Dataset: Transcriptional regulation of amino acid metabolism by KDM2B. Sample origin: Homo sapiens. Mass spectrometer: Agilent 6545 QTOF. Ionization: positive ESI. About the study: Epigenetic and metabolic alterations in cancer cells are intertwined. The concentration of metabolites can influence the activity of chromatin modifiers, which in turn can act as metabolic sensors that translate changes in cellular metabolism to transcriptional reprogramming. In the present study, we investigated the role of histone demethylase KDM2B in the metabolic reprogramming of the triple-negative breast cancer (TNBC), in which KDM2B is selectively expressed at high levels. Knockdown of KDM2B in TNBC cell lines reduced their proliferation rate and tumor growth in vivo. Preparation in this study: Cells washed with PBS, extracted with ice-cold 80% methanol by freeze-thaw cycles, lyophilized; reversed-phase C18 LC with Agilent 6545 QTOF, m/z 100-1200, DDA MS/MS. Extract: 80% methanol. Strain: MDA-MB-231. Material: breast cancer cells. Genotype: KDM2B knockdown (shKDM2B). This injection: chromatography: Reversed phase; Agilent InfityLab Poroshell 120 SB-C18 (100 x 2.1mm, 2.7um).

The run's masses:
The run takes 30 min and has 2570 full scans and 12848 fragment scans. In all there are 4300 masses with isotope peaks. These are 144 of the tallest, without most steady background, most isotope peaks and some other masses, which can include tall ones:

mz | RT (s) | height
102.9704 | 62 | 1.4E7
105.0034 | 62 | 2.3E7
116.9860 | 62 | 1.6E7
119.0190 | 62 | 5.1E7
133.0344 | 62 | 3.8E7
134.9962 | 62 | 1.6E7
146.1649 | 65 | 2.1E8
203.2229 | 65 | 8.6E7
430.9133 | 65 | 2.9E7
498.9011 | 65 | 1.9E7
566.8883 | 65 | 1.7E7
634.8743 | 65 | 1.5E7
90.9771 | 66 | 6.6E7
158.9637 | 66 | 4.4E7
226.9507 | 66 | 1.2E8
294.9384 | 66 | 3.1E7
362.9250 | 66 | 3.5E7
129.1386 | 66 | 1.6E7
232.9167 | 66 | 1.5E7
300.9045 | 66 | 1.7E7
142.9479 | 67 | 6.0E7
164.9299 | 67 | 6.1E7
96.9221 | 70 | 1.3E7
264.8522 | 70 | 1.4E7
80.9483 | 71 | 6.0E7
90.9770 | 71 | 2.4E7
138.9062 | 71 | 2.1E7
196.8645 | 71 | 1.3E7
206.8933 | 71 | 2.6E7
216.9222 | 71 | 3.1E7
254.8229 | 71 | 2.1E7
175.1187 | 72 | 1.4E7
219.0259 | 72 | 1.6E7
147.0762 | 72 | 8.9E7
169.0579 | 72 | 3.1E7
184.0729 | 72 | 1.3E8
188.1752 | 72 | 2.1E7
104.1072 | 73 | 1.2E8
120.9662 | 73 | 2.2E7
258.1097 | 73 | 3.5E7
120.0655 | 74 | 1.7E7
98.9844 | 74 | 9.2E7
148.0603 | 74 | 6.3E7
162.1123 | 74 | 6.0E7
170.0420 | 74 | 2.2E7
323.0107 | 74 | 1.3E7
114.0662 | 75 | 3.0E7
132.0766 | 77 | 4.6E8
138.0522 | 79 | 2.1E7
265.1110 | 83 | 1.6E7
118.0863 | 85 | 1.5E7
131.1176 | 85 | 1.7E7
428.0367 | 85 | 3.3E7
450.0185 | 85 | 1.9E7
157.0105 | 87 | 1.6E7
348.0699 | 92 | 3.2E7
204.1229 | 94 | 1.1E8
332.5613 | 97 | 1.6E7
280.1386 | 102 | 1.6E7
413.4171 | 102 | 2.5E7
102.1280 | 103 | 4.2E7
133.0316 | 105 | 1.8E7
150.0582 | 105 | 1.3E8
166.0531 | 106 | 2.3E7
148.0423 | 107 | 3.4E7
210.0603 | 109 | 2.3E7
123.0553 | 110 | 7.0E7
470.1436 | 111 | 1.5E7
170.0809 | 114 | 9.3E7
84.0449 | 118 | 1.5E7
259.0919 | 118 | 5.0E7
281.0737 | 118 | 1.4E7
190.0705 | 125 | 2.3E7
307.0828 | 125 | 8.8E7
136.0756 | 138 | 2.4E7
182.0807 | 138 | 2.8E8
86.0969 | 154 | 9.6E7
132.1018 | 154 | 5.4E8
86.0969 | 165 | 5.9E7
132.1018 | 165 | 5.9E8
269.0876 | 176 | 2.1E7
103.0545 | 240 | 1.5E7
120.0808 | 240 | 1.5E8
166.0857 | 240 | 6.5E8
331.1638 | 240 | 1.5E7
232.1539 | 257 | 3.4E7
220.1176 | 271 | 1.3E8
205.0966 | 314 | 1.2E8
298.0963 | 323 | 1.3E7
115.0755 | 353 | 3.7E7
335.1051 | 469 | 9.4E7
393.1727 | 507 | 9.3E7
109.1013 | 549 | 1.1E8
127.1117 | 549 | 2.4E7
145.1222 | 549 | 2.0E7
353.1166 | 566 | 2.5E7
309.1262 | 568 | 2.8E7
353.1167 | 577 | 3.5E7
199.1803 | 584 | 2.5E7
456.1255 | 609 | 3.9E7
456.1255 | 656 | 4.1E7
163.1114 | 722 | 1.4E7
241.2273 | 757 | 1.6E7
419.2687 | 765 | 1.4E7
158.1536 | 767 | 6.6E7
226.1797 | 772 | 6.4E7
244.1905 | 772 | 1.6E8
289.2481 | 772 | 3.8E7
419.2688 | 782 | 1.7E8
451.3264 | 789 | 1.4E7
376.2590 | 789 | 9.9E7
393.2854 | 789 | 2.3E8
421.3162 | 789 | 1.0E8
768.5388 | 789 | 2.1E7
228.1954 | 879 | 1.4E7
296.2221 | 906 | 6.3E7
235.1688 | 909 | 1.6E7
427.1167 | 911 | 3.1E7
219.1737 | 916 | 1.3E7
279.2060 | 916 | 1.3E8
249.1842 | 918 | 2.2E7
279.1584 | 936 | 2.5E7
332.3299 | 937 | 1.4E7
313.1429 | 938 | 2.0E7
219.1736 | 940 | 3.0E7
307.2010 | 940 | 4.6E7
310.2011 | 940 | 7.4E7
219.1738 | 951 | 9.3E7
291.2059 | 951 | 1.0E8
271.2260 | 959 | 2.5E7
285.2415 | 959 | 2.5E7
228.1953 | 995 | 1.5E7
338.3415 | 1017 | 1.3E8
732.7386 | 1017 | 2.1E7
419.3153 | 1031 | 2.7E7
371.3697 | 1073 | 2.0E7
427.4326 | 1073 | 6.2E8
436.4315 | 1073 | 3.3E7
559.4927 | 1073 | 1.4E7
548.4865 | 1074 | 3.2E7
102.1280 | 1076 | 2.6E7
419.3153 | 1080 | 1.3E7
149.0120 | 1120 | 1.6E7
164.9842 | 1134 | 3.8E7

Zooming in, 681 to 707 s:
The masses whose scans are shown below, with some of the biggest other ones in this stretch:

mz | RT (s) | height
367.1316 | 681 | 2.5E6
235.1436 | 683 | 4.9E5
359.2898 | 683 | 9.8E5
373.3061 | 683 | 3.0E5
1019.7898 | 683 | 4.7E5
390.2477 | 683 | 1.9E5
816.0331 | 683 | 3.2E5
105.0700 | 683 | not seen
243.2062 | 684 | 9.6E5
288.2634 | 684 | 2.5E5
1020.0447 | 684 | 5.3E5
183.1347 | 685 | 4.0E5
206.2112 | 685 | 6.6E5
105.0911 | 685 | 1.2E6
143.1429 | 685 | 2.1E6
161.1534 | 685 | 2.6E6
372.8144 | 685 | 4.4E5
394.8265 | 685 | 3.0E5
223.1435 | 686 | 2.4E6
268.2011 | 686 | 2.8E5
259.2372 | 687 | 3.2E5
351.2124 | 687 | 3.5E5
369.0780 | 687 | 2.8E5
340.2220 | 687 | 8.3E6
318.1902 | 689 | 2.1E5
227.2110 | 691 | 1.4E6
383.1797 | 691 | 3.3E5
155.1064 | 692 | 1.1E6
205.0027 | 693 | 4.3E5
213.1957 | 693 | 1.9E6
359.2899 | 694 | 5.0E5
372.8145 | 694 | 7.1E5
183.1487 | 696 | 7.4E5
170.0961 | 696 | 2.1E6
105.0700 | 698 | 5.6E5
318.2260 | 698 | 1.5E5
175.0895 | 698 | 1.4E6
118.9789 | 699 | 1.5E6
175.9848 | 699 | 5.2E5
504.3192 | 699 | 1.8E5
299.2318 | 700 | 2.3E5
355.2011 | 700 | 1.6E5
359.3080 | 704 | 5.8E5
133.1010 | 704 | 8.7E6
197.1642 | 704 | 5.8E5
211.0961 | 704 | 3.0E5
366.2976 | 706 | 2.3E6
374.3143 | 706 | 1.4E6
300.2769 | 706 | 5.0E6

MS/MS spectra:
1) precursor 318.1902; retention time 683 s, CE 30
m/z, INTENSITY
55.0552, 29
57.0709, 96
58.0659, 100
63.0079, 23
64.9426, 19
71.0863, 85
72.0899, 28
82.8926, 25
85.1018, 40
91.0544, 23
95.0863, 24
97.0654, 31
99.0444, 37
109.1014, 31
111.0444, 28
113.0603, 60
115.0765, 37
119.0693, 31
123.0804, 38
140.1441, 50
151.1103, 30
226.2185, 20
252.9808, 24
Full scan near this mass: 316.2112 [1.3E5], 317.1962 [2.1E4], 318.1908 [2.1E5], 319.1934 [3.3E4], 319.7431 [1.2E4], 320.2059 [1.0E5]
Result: Tentative composition C15H28NO6+. (p = 0.79).
Fragment ions:
- 140.1441 C9H18N+ (C6H10O6 lost)
- 123.0804 C8H11O+ (C7H17NO5 lost)
- 115.0765 C6H11O2+
- 113.0603 C6H9O2+
- 111.0444 C6H7O2+
- 109.1014 C8H13+
- 99.0444 C5H7O2+
- 97.0654 C6H9O+
- 95.0863 C7H11+
- 91.0544 C7H7+
- 85.1018 C6H13+
- 71.0863 C5H11+
- 63.0079 CH3O3+
- 58.0659 C3H8N+
- 57.0709 C4H9+
- 55.0552 C4H7+

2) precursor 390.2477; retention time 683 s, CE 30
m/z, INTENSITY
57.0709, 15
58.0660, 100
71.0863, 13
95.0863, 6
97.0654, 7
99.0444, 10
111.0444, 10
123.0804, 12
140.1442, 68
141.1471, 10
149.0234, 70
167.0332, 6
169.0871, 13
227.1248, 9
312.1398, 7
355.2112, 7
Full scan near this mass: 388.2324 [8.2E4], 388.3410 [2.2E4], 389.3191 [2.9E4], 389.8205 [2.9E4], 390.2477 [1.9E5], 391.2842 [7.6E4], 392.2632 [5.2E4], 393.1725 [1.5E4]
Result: Composition C19H36NO7+; not identified further. This scan alone may not settle the call. (p = 0.95).
Fragment ions:
- 169.0871 C9H13O3+
- 149.0234 C8H5O3+
- 123.0804 C8H11O+
- 111.0444 C6H7O2+
- 99.0444 C5H7O2+
- 97.0654 C6H9O+
- 95.0863 C7H11+
- 71.0863 C5H11+
- 57.0709 C4H9+

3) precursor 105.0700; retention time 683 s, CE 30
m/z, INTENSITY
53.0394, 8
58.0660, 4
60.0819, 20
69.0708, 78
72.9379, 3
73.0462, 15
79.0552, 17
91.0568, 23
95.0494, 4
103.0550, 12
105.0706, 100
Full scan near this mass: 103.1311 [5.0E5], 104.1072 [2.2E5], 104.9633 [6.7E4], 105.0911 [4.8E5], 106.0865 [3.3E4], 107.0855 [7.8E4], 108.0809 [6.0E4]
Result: Tentative composition C8H9+.

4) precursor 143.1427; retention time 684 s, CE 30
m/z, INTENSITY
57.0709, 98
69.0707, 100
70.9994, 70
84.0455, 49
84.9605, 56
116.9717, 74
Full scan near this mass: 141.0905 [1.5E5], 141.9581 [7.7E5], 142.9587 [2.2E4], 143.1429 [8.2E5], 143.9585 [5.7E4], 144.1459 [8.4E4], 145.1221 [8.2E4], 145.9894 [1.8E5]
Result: Composition C9H19O+; not identified further. This scan alone may not settle the call.

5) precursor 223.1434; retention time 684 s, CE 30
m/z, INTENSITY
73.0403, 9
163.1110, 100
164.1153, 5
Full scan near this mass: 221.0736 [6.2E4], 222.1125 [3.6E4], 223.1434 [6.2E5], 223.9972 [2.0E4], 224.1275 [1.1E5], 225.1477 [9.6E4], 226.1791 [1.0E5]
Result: Tentative composition C12H19N2O2+. The call may need more than this one scan.

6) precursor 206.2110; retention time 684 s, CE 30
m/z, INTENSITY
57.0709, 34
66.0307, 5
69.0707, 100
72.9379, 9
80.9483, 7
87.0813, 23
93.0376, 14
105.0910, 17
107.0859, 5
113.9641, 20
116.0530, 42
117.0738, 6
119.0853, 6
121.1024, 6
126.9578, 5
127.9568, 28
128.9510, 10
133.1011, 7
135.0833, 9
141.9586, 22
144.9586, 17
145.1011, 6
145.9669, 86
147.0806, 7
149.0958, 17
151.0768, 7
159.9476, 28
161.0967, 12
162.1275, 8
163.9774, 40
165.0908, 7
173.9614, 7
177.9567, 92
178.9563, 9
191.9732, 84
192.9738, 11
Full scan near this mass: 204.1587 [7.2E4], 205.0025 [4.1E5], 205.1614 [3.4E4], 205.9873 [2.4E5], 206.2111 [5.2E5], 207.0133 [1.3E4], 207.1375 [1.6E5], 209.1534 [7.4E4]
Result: Ion C11H28NO2+, likely [M+NH4]+ of C11H24O2; structure open. Much of the strong signal is not assigned to this ion.

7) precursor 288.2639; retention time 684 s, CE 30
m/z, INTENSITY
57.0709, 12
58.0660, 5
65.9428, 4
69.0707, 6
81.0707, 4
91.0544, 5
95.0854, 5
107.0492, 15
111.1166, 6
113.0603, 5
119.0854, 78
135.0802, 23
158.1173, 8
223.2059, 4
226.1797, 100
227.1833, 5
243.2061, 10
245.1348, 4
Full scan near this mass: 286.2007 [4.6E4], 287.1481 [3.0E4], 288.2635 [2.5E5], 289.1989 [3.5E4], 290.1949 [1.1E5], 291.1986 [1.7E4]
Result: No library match. No formula scored well. Small ions: 69.0707 C5H9+.

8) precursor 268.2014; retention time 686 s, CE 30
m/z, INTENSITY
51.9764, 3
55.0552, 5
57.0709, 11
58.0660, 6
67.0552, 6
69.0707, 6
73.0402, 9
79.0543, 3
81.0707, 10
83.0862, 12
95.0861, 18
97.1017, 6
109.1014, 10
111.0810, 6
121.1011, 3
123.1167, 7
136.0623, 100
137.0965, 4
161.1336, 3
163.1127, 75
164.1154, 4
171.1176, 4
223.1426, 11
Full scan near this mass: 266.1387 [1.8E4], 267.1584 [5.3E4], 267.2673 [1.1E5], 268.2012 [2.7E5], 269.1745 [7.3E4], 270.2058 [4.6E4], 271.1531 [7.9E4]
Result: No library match. No formula scored well. Small ions: 163.1127 C11H15O+, 123.1167 C9H15+, 111.0810 C7H11O+, 109.1014 C8H13+, 97.1017 C7H13+, 95.0861 C7H11+, 83.0862 C6H11+, 81.0707 C6H9+, 73.0402 C2H5N2O+, 69.0707 C5H9+.

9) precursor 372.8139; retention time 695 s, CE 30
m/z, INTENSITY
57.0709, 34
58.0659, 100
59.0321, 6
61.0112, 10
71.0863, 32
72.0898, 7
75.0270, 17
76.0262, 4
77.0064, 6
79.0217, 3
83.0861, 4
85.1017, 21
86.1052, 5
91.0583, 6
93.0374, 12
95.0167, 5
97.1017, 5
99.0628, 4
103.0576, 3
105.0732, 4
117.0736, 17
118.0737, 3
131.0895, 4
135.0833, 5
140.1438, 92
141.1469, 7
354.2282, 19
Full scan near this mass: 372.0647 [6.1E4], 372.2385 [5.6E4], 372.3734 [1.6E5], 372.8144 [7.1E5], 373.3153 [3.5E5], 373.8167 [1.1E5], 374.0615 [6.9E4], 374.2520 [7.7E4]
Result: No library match. No formula scored well. Small ions: 140.1438 C9H18N+, 85.1017 C6H13+, 71.0863 C5H11+.

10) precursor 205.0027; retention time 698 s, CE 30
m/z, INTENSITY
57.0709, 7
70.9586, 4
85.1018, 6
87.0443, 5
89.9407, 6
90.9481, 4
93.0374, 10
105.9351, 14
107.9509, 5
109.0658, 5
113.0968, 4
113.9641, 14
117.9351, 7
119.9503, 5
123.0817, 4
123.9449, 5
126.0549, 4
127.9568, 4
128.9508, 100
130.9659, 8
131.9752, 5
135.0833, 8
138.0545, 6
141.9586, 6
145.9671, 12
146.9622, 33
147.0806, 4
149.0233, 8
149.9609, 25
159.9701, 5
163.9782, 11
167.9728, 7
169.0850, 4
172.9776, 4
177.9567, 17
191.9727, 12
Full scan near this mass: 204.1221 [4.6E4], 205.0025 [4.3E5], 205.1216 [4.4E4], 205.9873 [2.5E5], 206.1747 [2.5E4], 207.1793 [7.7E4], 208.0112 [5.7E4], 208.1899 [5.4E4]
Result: Reads as inorganic or metal-containing ion. (p = 0.80)

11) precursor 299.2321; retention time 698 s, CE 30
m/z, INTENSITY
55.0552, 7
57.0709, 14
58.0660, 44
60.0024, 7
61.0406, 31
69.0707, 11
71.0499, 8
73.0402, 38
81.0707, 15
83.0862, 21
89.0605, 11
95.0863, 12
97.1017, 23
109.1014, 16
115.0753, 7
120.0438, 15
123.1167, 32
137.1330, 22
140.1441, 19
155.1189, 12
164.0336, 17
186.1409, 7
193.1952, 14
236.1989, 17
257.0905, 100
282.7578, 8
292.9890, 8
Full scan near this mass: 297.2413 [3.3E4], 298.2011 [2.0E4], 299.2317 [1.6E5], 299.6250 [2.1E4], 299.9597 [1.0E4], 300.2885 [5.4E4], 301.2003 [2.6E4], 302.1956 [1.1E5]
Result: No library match. No formula scored well. Small ions: 155.1189 C8H15N2O+, 140.1441 C9H18N+, 137.1330 C10H17+, 123.1167 C9H15+, 115.0753 C6H11O2+, 109.1014 C8H13+, 97.1017 C7H13+, 95.0863 C7H11+, 89.0605 C4H9O2+, 83.0862 C6H11+, 81.0707 C6H9+, 73.0402 C2H5N2O+, 71.0499 C4H7O+, 69.0707 C5H9+.

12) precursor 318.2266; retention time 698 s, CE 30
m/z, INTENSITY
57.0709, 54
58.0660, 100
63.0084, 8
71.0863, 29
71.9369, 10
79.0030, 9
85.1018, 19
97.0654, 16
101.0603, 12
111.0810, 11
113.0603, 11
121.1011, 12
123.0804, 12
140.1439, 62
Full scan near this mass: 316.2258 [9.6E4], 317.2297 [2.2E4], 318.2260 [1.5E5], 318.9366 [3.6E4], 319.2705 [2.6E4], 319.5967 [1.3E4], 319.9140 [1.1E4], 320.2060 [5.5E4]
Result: Tentative composition C16H32NO5+. (p = 0.78).
Fragment ions:
- 140.1439 C9H18N+ (C7H14O5 lost)
- 123.0804 C8H11O+
- 121.1011 C9H13+
- 113.0603 C6H9O2+
- 111.0810 C7H11O+
- 101.0603 C5H9O2+
- 97.0654 C6H9O+
- 85.1018 C6H13+
- 71.0863 C5H11+
- 63.0084 CH3O3+
- 58.0660 C3H8N+
- 57.0709 C4H9+

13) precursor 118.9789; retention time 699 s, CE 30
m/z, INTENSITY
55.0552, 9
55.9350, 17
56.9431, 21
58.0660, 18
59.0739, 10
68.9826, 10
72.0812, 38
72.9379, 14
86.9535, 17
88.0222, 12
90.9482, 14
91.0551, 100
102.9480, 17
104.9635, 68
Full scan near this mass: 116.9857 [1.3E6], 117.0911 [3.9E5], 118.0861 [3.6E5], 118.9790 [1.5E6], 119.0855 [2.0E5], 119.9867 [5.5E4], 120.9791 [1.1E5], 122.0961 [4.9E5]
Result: Reads as inorganic or metal-containing ion. This scan alone may not settle the call. (p = 0.78)

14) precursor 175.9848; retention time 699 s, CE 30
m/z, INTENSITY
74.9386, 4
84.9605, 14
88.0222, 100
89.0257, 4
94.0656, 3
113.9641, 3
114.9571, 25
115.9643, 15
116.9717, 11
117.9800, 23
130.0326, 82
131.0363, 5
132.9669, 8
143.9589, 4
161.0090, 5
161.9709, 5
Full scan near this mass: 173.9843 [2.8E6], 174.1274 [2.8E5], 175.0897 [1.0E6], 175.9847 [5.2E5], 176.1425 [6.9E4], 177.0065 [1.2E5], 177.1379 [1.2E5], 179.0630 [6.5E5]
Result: Reads as inorganic or metal-containing ion. This scan alone may not settle the call. (p = 0.78)

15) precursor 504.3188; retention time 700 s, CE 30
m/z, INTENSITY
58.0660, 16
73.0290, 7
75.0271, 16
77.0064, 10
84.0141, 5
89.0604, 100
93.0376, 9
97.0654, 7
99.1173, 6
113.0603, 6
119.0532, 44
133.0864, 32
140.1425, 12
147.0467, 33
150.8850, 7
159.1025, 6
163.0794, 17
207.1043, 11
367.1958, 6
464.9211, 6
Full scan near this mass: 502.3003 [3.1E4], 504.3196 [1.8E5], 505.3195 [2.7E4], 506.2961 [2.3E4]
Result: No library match. No formula scored well. Small ions: 159.1025 C8H15O3+, 133.0864 C6H13O3+, 113.0603 C6H9O2+, 99.1173 C7H15+, 97.0654 C6H9O+, 89.0604 C4H9O2+, 73.0290 C3H5O2+. Possible markers: 133.0864 (polyethylene glycol unit), 89.0604 (polyethylene glycol unit).

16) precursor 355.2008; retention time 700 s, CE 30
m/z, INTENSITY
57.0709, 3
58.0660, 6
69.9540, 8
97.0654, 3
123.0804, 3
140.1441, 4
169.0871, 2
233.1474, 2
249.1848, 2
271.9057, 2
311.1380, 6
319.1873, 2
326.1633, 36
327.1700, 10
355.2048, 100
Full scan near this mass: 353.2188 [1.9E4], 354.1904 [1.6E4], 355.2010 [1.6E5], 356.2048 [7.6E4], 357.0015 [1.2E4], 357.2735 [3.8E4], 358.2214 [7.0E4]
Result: Tentative composition C21H27N2O3+. (p = 0.66).
Fragment ions:
- 355.2048 precursor
- 326.1633 C19H22N2O3+•
- 169.0871 C9H13O3+ (C12H14N2 lost)
- 140.1441 C9H18N+
- 123.0804 C8H11O+
- 97.0654 C6H9O+
- 58.0660 C3H8N+
- 57.0709 C4H9+

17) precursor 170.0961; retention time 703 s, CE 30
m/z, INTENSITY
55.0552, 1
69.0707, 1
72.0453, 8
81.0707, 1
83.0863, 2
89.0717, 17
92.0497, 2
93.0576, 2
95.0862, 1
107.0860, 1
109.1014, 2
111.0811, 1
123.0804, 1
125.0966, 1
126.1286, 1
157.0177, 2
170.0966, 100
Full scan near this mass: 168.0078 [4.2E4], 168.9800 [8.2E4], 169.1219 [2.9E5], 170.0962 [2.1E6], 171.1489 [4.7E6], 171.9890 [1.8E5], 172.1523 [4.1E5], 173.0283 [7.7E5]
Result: Composition C12H12N+; not identified further.

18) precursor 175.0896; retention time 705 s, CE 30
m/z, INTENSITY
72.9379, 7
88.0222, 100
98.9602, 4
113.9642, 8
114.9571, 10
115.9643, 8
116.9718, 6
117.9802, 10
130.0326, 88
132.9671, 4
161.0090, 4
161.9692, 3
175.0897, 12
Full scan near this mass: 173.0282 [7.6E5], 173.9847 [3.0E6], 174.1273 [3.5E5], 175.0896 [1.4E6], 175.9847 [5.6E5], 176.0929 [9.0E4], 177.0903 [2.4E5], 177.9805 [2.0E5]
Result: Ion C7H15N2OS+, likely [M+H]+ of C7H14N2OS; structure open. (p = 0.88).
Fragment ions:
- 175.0897 precursor
- 130.0326 C5H8NOS+ (C2H7N lost)
- 88.0222 C3H6NS+ (C4H9NO lost)
Ranked candidates for C7H14N2OS [M+H]+:
- N,N-dimethylmorpholine-4-carbothioamide, CN(C)C(=S)N1CCOCC1 (0.36)
- none of these (0.64)

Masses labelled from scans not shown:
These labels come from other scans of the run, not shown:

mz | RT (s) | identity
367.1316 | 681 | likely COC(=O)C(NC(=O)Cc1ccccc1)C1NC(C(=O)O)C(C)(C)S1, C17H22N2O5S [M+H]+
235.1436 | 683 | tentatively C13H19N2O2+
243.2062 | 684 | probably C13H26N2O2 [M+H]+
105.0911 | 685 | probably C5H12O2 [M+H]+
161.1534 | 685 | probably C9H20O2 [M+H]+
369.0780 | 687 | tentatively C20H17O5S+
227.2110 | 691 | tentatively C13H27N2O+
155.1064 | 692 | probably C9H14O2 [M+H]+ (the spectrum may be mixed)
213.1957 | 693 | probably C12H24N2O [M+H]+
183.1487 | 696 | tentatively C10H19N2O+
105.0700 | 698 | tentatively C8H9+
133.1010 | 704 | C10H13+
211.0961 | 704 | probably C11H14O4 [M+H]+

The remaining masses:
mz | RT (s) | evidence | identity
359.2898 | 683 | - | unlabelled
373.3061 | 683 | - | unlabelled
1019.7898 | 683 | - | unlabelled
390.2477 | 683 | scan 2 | probably C19H36NO7+
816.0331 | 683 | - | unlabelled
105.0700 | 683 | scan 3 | tentatively C8H9+ (not in the survey scan, so doubtful)
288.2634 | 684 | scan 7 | unlabelled
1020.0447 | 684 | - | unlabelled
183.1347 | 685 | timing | probably [M+Na]+ of the molecule that gives 161.1534 (C9H20O2)
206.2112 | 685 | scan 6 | probably C11H24O2 [M+NH4]+ (the spectrum may be mixed)
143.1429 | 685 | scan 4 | probably C9H19O+
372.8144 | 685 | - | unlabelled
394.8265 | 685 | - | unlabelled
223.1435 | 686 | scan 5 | tentatively C12H19N2O2+
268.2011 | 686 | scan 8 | unlabelled
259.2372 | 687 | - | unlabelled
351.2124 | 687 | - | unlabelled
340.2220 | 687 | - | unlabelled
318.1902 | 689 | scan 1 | tentatively C15H28NO6+
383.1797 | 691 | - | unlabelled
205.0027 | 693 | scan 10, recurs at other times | probably an inorganic or metal-containing ion (perhaps background, or a peak's tail)
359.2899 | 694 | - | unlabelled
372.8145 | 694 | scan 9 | unlabelled
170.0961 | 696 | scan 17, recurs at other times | probably C12H12N+ (perhaps background, or a peak's tail)
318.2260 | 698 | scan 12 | tentatively C16H32NO5+
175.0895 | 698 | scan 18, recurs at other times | probably C7H14N2OS [M+H]+ (perhaps background, or a peak's tail)
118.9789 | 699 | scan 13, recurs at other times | probably an inorganic or metal-containing ion (perhaps background, or a peak's tail)
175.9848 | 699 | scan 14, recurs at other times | probably an inorganic or metal-containing ion (perhaps background, or a peak's tail)
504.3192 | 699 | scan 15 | unlabelled
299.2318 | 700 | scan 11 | unlabelled
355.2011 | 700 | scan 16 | tentatively C21H27N2O3+
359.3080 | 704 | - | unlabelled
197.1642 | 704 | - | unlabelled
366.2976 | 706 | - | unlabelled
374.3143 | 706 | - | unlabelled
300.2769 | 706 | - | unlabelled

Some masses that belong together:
- At 685 s, 2 masses probably come from one molecule, C9H20O2: 161.1534 [M+H]+ and 183.1347 [M+Na]+.